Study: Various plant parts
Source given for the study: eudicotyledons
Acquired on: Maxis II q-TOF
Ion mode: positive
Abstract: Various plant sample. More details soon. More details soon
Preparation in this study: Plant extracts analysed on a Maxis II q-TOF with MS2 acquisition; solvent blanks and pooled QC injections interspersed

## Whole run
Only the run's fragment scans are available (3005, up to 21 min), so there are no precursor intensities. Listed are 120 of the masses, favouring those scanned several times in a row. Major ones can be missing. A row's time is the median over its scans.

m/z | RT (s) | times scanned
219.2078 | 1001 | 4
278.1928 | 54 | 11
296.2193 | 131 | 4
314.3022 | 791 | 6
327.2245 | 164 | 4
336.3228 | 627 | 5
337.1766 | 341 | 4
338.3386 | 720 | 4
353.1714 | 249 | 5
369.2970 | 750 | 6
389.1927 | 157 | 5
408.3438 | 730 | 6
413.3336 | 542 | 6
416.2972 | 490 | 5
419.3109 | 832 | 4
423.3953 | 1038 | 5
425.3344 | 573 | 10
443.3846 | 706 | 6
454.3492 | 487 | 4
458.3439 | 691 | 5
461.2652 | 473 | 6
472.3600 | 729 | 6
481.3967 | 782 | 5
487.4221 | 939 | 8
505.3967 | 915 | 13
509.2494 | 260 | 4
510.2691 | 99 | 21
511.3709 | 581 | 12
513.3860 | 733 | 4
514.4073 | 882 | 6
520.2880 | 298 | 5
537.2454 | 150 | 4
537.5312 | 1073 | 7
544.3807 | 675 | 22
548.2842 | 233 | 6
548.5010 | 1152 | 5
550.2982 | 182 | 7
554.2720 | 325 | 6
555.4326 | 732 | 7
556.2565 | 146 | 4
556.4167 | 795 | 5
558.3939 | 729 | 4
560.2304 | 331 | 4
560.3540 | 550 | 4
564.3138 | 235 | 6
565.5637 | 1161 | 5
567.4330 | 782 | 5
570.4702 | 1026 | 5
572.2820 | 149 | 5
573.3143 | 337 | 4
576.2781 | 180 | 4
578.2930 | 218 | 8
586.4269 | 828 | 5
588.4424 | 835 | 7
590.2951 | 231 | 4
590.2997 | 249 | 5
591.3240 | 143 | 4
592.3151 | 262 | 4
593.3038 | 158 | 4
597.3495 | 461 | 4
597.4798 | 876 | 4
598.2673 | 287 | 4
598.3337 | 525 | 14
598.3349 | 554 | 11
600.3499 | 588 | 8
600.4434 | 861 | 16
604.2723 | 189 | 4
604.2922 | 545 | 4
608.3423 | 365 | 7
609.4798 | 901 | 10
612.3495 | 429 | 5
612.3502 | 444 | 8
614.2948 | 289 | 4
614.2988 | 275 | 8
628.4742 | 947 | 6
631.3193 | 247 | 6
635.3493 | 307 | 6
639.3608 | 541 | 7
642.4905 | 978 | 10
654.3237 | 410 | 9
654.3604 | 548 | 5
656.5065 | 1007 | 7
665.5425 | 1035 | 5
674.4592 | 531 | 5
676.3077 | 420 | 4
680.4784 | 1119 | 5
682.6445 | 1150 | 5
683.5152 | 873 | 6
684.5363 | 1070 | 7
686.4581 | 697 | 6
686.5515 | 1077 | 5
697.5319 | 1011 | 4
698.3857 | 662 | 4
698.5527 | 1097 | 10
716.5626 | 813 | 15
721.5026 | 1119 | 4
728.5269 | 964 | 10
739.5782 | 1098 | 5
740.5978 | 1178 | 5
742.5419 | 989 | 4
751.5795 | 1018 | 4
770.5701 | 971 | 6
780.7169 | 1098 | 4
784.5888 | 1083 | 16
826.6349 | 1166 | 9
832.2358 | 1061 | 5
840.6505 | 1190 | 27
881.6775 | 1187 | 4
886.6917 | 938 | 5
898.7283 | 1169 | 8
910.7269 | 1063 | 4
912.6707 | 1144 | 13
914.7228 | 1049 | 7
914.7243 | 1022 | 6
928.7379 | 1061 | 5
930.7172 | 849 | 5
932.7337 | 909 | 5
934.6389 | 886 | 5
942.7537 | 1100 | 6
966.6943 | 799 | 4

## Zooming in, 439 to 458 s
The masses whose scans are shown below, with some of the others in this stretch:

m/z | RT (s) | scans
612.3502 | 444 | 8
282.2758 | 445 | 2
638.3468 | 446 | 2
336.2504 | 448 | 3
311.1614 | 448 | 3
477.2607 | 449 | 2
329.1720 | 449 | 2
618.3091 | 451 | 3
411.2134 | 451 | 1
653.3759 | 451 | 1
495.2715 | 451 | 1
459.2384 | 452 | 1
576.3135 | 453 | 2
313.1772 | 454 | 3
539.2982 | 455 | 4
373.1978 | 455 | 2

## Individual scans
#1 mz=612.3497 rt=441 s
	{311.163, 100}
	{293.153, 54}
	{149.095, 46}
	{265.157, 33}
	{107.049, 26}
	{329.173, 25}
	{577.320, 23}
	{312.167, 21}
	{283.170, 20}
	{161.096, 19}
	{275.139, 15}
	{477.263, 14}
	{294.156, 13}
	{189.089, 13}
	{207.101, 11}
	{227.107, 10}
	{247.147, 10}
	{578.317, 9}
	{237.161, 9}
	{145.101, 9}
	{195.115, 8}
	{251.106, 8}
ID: Ion C35H50NO8+, likely [M+NH4]+ of C35H46O8; structure open. (p = 0.98).
Fragment ions: 578.317: C34H44NO7+; 577.320: C35H45O7+; 477.263: C30H37O5+; 329.173: C20H25O4+; 311.163: C20H23O3+; 293.153: C20H21O2+; 283.170: C19H23O2+; 265.157: C19H21O+; 251.106: C17H15O2+; 247.147: C19H19+; 237.161: C18H21+; 227.107: C15H15O2+; 207.101: C12H15O3+; 195.115: C15H15+; 189.089: C12H13O2+; 161.096: C11H13O+; 149.095: C10H13O+; 145.101: C11H13+; 107.049: C7H7O+

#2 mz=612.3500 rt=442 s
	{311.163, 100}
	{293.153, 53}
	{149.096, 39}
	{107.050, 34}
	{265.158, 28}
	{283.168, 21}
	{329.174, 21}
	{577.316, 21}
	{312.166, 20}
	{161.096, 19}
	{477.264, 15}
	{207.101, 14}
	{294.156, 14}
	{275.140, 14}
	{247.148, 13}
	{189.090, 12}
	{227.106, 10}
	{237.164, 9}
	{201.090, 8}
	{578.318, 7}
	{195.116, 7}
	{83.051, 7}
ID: Ion C35H50NO8+, likely [M+NH4]+ of C35H46O8; structure open. (p = 0.99).
Fragment ions: 577.316: C35H45O7+; 477.264: C30H37O5+; 329.174: C20H25O4+; 311.163: C20H23O3+; 293.153: C20H21O2+; 283.168: C19H23O2+; 275.140: C20H19O+; 265.158: C19H21O+; 247.148: C19H19+; 237.164: C18H21+; 227.106: C15H15O2+; 207.101: C12H15O3+; 201.090: C13H13O2+; 195.116: C15H15+; 189.090: C12H13O2+; 161.096: C11H13O+; 149.096: C10H13O+; 107.050: C7H7O+

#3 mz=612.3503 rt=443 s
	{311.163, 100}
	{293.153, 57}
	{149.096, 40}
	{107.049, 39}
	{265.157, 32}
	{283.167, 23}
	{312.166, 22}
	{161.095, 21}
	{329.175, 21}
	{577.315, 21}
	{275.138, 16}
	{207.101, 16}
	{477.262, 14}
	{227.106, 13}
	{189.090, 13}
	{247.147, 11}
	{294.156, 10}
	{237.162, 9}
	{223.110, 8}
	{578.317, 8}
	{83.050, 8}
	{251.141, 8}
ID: Ion C35H50NO8+, likely [M+NH4]+ of C35H46O8; structure open. (p = 0.99).
Fragment ions: 577.315: C35H45O7+; 477.262: C30H37O5+; 329.175: C20H25O4+; 311.163: C20H23O3+; 293.153: C20H21O2+; 283.167: C19H23O2+; 265.157: C19H21O+; 251.141: C18H19O+; 247.147: C19H19+; 237.162: C18H21+; 227.106: C15H15O2+; 223.110: C16H15O+; 207.101: C12H15O3+; 189.090: C12H13O2+; 161.095: C11H13O+; 149.096: C10H13O+; 107.049: C7H7O+; 83.050: C5H7O+

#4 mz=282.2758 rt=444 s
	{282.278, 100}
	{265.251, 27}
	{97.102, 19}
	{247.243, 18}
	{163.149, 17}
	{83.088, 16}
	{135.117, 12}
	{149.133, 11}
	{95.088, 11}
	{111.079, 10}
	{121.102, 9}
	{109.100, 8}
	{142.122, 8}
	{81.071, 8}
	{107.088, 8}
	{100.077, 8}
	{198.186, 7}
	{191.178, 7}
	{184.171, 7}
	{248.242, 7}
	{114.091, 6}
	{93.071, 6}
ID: Tentatively the lipid FA 18:1 amide (C18H35NO, [M+H]+). (p = 0.62).
Fragment ions: 282.278: precursor; 265.251: C18H33O+; 247.243: C18H31+; 198.186: C12H24NO+; 184.171: C11H22NO+; 149.133: C11H17+; 142.122: C8H16NO+; 135.117: C10H15+; 121.102: C9H13+; 114.091: C6H12NO+; 111.079: C7H11O+; 109.100: C8H13+; 100.077: C5H10NO+; 97.102: C7H13+; 93.071: C7H9+; 81.071: C6H9+

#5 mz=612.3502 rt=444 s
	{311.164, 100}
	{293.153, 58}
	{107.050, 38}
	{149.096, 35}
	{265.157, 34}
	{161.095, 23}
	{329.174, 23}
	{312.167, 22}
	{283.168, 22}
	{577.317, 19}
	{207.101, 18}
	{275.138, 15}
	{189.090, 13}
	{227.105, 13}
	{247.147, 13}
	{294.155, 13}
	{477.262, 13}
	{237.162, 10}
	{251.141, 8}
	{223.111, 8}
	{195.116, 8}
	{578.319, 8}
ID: Ion C35H50NO8+, likely [M+NH4]+ of C35H46O8; structure open. (p = 0.99). Likely class: Prenol lipids.
Fragment ions: 577.317: C35H45O7+; 477.262: C30H37O5+; 329.174: C20H25O4+; 311.164: C20H23O3+; 293.153: C20H21O2+; 283.168: C19H23O2+; 265.157: C19H21O+; 251.141: C18H19O+; 247.147: C19H19+; 237.162: C18H21+; 227.105: C15H15O2+; 223.111: C16H15O+; 207.101: C12H15O3+; 195.116: C15H15+; 189.090: C12H13O2+; 161.095: C11H13O+; 149.096: C10H13O+; 107.050: C7H7O+

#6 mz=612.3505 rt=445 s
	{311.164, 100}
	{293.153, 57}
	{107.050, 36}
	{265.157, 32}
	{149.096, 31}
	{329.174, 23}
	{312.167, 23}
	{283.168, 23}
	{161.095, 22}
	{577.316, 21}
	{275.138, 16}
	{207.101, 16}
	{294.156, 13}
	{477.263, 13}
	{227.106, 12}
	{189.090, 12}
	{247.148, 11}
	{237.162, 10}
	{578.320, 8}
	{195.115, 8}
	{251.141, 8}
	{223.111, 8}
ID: Ion C35H50NO8+, likely [M+NH4]+ of C35H46O8; structure open. (p = 0.99). Likely class: Prenol lipids.
Fragment ions: 577.316: C35H45O7+; 477.263: C30H37O5+; 329.174: C20H25O4+; 311.164: C20H23O3+; 293.153: C20H21O2+; 283.168: C19H23O2+; 265.157: C19H21O+; 251.141: C18H19O+; 247.148: C19H19+; 237.162: C18H21+; 227.106: C15H15O2+; 223.111: C16H15O+; 207.101: C12H15O3+; 195.115: C15H15+; 189.090: C12H13O2+; 161.095: C11H13O+; 149.096: C10H13O+; 107.050: C7H7O+

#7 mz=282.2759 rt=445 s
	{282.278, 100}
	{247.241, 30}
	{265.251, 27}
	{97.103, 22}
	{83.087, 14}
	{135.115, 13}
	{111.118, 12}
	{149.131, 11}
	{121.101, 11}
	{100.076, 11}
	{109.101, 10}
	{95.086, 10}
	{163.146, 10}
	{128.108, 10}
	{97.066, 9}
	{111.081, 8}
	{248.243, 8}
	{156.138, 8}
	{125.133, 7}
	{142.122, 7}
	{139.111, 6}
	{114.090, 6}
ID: Tentatively the lipid FA 18:1 amide (C18H35NO, [M+H]+). (p = 0.62).
Fragment ions: 282.278: precursor; 265.251: C18H33O+; 247.241: C18H31+; 156.138: C9H18NO+; 149.131: C11H17+; 142.122: C8H16NO+; 139.111: C9H15O+; 135.115: C10H15+; 128.108: C7H14NO+; 125.133: C9H17+; 121.101: C9H13+; 114.090: C6H12NO+; 111.118: C8H15+; 111.081: C7H11O+; 109.101: C8H13+; 100.076: C5H10NO+; 97.066: C6H9O+; 95.086: C7H11+; 83.087: C6H11+

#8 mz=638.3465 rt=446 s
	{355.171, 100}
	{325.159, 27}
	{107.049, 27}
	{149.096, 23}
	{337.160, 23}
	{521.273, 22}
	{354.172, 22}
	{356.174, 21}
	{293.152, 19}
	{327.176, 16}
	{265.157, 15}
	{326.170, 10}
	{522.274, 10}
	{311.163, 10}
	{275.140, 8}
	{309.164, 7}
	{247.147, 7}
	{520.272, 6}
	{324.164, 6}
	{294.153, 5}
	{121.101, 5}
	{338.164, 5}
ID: Best ion formula, uncertain: C33H52NO11+. This scan alone may not settle the call. (p = 0.59).
Fragment ions: 521.273: C28H41O9+; 355.171: C18H27O7+; 354.172: C14H28NO9+; 337.160: C25H21O+; 325.159: C24H21O+; 324.164: C13H26NO8+; 311.163: C20H23O3+; 309.164: C24H21+; 293.152: C20H21O2+; 275.140: C20H19O+; 265.157: C19H21O+; 247.147: C19H19+; 149.096: C10H13O+; 121.101: C9H13+; 107.049: C7H7O+

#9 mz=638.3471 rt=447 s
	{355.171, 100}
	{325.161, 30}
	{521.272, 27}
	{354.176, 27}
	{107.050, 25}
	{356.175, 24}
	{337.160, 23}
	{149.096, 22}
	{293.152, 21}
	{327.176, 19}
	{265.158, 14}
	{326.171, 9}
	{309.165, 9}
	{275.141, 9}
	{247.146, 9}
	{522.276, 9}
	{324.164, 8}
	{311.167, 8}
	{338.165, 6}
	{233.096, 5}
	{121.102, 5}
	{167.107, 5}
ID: Best ion formula, uncertain: C33H52NO11+. This scan alone may not settle the call. (p = 0.54).
Fragment ions: 521.272: C28H41O9+; 355.171: C18H27O7+; 354.176: C14H28NO9+; 324.164: C13H26NO8+; 309.165: C24H21+; 293.152: C20H21O2+; 275.141: C20H19O+; 265.158: C19H21O+; 247.146: C19H19+; 233.096: C17H13O+; 167.107: C10H15O2+; 149.096: C10H13O+; 121.102: C9H13+; 107.050: C7H7O+

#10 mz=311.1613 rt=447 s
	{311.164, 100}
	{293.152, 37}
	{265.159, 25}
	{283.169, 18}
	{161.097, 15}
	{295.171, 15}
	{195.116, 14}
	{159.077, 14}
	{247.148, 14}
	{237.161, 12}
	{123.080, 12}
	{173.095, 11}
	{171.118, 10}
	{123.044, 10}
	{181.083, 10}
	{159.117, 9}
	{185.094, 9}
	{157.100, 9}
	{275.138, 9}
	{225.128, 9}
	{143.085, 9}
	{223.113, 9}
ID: Best ion formula, uncertain: C20H23O3+. (p = 0.60).
Fragment ions: 311.164: precursor; 293.152: C20H21O2+; 283.169: C19H23O2+; 265.159: C19H21O+; 247.148: C19H19+; 237.161: C18H21+; 225.128: C16H17O+; 223.113: C16H15O+; 195.116: C15H15+; 185.094: C13H13O+; 173.095: C12H13O+; 171.118: C13H15+; 161.097: C11H13O+; 159.117: C12H15+; 157.100: C12H13+; 143.085: C11H11+; 123.080: C8H11O+; 123.044: C7H7O2+

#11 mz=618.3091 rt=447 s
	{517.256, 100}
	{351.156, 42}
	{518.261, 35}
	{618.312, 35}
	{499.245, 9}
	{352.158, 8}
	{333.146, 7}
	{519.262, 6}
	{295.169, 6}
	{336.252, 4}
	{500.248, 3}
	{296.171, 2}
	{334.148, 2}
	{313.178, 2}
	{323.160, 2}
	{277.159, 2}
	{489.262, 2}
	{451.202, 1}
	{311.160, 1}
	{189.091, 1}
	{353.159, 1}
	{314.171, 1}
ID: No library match. Tentative formulas, best first: C33H48NO8S+ 0.16.

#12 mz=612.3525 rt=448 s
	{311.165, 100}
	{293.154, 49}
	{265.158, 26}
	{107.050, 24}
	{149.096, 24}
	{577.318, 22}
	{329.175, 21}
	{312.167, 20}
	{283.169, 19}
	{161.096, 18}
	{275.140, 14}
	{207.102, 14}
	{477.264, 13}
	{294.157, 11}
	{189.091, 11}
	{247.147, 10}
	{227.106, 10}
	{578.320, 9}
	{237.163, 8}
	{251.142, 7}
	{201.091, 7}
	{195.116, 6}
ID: Ion C35H50NO8+, likely [M+NH4]+ of C35H46O8; structure open. (p = 0.99).
Fragment ions: 577.318: C35H45O7+; 477.264: C30H37O5+; 329.175: C20H25O4+; 311.165: C20H23O3+; 293.154: C20H21O2+; 283.169: C19H23O2+; 275.140: C20H19O+; 265.158: C19H21O+; 251.142: C18H19O+; 247.147: C19H19+; 237.163: C18H21+; 227.106: C15H15O2+; 207.102: C12H15O3+; 201.091: C13H13O2+; 195.116: C15H15+; 189.091: C12H13O2+; 161.096: C11H13O+; 149.096: C10H13O+; 107.050: C7H7O+

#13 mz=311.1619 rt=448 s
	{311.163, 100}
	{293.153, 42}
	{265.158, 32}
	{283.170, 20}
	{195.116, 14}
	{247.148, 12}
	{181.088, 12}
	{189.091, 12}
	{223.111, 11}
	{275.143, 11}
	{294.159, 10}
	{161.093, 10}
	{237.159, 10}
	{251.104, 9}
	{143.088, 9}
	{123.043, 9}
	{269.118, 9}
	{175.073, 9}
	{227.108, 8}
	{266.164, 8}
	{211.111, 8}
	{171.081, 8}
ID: Composition C20H23O3+; not identified further. (p = 0.93).
Fragment ions: 311.163: precursor; 293.153: C20H21O2+; 283.170: C19H23O2+; 275.143: C20H19O+; 269.118: C17H17O3+; 265.158: C19H21O+; 251.104: C17H15O2+; 247.148: C19H19+; 227.108: C15H15O2+; 223.111: C16H15O+; 211.111: C15H15O+; 195.116: C15H15+; 189.091: C12H13O2+; 175.073: C11H11O2+; 171.081: C12H11O+; 123.043: C7H7O2+

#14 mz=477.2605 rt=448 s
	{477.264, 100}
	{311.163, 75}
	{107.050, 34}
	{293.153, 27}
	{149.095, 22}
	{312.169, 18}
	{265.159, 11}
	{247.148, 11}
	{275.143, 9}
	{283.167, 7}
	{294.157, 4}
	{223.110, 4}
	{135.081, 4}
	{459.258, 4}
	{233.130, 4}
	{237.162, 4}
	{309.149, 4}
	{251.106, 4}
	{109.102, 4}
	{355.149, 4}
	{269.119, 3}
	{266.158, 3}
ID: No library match. Tentative formulas, best first: C23H42O8P+ 0.27.

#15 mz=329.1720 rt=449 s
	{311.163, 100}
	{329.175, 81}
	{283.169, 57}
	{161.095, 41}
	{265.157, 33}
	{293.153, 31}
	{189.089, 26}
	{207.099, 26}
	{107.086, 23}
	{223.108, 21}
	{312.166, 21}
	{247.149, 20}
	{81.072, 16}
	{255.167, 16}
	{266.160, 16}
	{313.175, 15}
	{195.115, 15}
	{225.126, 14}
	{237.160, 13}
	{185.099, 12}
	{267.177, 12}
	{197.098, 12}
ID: Best ion formula, uncertain: C20H25O4+. (p = 0.60).
Fragment ions: 329.175: precursor; 311.163: C20H23O3+; 293.153: C20H21O2+; 283.169: C19H23O2+; 267.177: C19H23O+; 265.157: C19H21O+; 247.149: C19H19+; 237.160: C18H21+; 225.126: C16H17O+; 207.099: C12H15O3+; 195.115: C15H15+; 189.089: C12H13O2+; 161.095: C11H13O+; 107.086: C8H11+

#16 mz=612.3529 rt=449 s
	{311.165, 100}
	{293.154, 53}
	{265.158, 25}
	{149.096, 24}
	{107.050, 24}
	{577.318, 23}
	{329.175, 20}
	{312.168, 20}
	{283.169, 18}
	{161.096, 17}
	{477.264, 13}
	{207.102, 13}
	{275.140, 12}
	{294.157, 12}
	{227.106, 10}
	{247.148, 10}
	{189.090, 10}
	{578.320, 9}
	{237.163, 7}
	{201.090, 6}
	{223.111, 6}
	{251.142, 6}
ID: Ion C35H50NO8+, likely [M+NH4]+ of C35H46O8; structure open. (p = 0.99).
Fragment ions: 577.318: C35H45O7+; 477.264: C30H37O5+; 329.175: C20H25O4+; 311.165: C20H23O3+; 293.154: C20H21O2+; 283.169: C19H23O2+; 275.140: C20H19O+; 265.158: C19H21O+; 251.142: C18H19O+; 247.148: C19H19+; 237.163: C18H21+; 227.106: C15H15O2+; 223.111: C16H15O+; 207.102: C12H15O3+; 201.090: C13H13O2+; 189.090: C12H13O2+; 161.096: C11H13O+; 149.096: C10H13O+; 107.050: C7H7O+

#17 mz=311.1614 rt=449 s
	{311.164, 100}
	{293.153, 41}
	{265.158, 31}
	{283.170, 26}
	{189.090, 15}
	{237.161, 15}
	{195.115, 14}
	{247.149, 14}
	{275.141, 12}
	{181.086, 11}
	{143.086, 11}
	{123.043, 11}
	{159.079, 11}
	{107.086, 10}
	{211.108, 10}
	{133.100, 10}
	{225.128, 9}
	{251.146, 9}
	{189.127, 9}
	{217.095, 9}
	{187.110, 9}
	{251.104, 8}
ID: Composition C20H23O3+; not identified further. (p = 0.93).
Fragment ions: 311.164: precursor; 293.153: C20H21O2+; 283.170: C19H23O2+; 275.141: C20H19O+; 265.158: C19H21O+; 251.104: C17H15O2+; 247.149: C19H19+; 237.161: C18H21+; 225.128: C16H17O+; 195.115: C15H15+; 189.127: C13H17O+; 189.090: C12H13O2+; 187.110: C13H15O+; 181.086: C10H13O3+; 159.079: C11H11O+; 143.086: C11H11+; 133.100: C10H13+; 123.043: C7H7O2+; 107.086: C8H11+

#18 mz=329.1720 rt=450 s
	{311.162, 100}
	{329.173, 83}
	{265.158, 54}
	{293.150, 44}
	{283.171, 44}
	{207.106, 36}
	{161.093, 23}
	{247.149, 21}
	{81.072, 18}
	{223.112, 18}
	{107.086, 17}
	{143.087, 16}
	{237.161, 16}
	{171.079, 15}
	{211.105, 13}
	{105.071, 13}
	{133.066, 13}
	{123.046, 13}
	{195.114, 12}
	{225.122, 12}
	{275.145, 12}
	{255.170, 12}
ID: Best ion formula, uncertain: C20H25O4+. (p = 0.60).
Fragment ions: 329.173: precursor; 311.162: C20H23O3+; 293.150: C20H21O2+; 283.171: C19H23O2+; 275.145: C20H19O+; 265.158: C19H21O+; 247.149: C19H19+; 237.161: C18H21+; 223.112: C16H15O+; 195.114: C15H15+; 171.079: C12H11O+; 133.066: C9H9O+; 107.086: C8H11+; 105.071: C8H9+

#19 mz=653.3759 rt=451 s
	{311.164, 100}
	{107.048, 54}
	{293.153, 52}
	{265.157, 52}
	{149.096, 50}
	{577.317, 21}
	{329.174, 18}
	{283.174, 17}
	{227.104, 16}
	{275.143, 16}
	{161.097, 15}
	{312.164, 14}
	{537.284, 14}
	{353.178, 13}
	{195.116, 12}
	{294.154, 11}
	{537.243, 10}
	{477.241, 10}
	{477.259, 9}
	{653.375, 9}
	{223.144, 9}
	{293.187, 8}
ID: Best ion formula, uncertain: C37H53N2O8+. This ion alone may not settle the call. (p = 0.76).
Fragment ions: 653.375: precursor; 577.317: C35H45O7+; 537.284: C32H41O7+; 537.243: C31H37O8+; 477.241: C28H33N2O5+; 312.164: C12H26NO8+; 311.164: C20H23O3+; 293.153: C20H21O2+; 283.174: C12H27O7+; 275.143: C20H19O+; 265.157: C19H21O+; 223.144: C12H19N2O2+; 195.116: C15H15+; 161.097: C11H13O+; 149.096: C10H13O+; 107.048: C7H7O+

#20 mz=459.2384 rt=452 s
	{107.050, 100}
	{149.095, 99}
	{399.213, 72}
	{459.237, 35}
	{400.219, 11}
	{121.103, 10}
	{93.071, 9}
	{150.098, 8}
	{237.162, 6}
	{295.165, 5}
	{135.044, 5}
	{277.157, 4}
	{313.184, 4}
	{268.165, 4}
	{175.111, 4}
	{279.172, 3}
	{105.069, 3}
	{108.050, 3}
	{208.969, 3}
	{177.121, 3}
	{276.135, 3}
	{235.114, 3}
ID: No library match. Formula: undetermined. Precursor loses C2H4O2 to 399.213. Fragments with one fitting formula: 93.071 C7H9+.

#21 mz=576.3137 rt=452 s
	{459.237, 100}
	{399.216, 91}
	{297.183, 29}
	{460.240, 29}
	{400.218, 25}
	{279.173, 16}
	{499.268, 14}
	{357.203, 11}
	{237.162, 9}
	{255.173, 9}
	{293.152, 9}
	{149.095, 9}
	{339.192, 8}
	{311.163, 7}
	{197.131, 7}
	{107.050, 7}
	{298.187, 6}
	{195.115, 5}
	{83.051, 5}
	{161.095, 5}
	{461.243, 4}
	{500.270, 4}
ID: Ion C31H46NO9+, likely [M+NH4]+ of C31H42O9; structure open. (p = 0.99).
Fragment ions: 499.268: C29H39O7+; 459.237: C26H35O7+; 399.216: C24H31O5+; 357.203: C22H29O4+; 339.192: C22H27O3+; 311.163: C20H23O3+; 297.183: C20H25O2+; 293.152: C20H21O2+; 279.173: C20H23O+; 255.173: C18H23O+; 237.162: C18H21+; 197.131: C15H17+; 195.115: C15H15+; 161.095: C11H13O+; 149.095: C10H13O+; 107.050: C7H7O+; 83.051: C5H7O+

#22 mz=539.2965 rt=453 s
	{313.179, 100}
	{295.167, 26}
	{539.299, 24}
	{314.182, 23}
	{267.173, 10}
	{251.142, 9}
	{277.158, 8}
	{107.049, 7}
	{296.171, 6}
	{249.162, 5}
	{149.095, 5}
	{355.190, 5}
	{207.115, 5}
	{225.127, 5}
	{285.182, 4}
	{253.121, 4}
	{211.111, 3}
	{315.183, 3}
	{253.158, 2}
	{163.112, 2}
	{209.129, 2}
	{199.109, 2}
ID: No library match. Tentative formulas, best first: C25H48O10P+ 0.18.

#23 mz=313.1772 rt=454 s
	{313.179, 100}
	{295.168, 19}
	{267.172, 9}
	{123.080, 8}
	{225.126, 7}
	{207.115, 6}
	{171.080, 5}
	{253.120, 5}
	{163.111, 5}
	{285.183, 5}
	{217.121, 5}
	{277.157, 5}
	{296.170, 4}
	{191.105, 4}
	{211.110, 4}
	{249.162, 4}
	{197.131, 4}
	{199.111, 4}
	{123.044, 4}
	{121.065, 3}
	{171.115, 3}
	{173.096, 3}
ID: Best ion formula, uncertain: C20H25O3+. This scan alone may not settle the call. (p = 0.86).
Fragment ions: 313.179: precursor; 295.168: C20H23O2+; 285.183: C19H25O2+; 277.157: C20H21O+; 267.172: C19H23O+; 253.120: C17H17O2+; 249.162: C19H21+; 225.126: C16H17O+; 217.121: C14H17O2+; 211.110: C15H15O+; 207.115: C16H15+; 199.111: C14H15O+; 197.131: C15H17+; 191.105: C12H15O2+; 173.096: C12H13O+; 171.115: C13H15+; 171.080: C12H11O+; 163.111: C11H15O+; 123.080: C8H11O+; 123.044: C7H7O2+; 121.065: C8H9O+

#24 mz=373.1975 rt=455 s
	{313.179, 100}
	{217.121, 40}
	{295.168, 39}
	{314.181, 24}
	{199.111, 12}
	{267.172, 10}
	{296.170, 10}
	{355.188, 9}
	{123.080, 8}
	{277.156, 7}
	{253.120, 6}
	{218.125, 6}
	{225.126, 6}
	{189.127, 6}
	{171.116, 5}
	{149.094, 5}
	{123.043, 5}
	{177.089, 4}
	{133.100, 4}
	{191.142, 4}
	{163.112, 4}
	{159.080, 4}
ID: Best ion formula, uncertain: C22H29O5+. (p = 0.55).
Fragment ions: 355.188: C22H27O4+; 313.179: C20H25O3+; 295.168: C20H23O2+; 277.156: C20H21O+; 267.172: C19H23O+; 253.120: C17H17O2+; 225.126: C16H17O+; 217.121: C14H17O2+; 199.111: C14H15O+; 189.127: C13H17O+; 177.089: C11H13O2+; 171.116: C13H15+; 149.094: C10H13O+; 133.100: C10H13+; 123.080: C8H11O+; 123.043: C7H7O2+

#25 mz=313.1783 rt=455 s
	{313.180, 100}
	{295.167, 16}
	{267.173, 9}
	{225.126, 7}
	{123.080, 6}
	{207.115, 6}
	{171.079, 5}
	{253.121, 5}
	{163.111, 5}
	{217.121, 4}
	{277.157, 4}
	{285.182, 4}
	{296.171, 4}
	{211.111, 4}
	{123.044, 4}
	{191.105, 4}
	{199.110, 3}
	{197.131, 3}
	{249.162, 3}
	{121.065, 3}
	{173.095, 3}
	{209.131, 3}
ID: Best ion formula, uncertain: C20H25O3+. This scan alone may not settle the call. (p = 0.85).
Fragment ions: 313.180: precursor; 295.167: C20H23O2+; 285.182: C19H25O2+; 277.157: C20H21O+; 267.173: C19H23O+; 253.121: C17H17O2+; 249.162: C19H21+; 225.126: C16H17O+; 217.121: C14H17O2+; 211.111: C15H15O+; 209.131: C16H17+; 207.115: C16H15+; 199.110: C14H15O+; 197.131: C15H17+; 191.105: C12H15O2+; 173.095: C12H13O+; 171.079: C12H11O+; 163.111: C11H15O+; 123.080: C8H11O+; 123.044: C7H7O2+; 121.065: C8H9O+

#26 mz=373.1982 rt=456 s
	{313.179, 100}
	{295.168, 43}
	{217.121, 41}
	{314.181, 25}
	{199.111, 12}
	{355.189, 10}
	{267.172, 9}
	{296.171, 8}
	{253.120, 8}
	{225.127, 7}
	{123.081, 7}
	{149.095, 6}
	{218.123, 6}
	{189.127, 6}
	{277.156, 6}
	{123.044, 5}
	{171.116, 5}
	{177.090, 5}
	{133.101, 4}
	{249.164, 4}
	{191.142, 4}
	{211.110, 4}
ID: Best ion formula, uncertain: C22H29O5+. (p = 0.55).
Fragment ions: 355.189: C22H27O4+; 313.179: C20H25O3+; 295.168: C20H23O2+; 277.156: C20H21O+; 267.172: C19H23O+; 253.120: C17H17O2+; 225.127: C16H17O+; 217.121: C14H17O2+; 199.111: C14H15O+; 189.127: C13H17O+; 177.090: C11H13O2+; 171.116: C13H15+; 149.095: C10H13O+; 133.101: C10H13+; 123.081: C8H11O+; 123.044: C7H7O2+

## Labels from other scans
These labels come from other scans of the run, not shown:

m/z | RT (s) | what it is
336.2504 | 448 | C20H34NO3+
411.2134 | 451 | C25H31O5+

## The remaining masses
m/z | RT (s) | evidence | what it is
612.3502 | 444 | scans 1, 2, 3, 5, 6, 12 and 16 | probably C35H46O8 [M+NH4]+
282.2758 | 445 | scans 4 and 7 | tentatively FA 18:1 amide, C18H35NO [M+H]+, usually a lab contaminant
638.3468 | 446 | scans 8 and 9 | tentatively C33H52NO11+
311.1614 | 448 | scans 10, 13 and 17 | tentatively C20H23O3+
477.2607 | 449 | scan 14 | unknown
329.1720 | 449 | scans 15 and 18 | tentatively C20H25O4+
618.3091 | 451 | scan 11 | unknown
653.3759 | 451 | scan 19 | tentatively C37H53N2O8+
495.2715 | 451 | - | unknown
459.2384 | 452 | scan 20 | unknown
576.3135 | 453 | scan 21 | probably C31H42O9 [M+NH4]+
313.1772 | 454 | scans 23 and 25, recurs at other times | tentatively C20H25O3+ (perhaps background, or a peak's tail)
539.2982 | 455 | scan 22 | unknown
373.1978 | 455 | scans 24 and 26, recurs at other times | tentatively C22H29O5+ (perhaps background, or a peak's tail)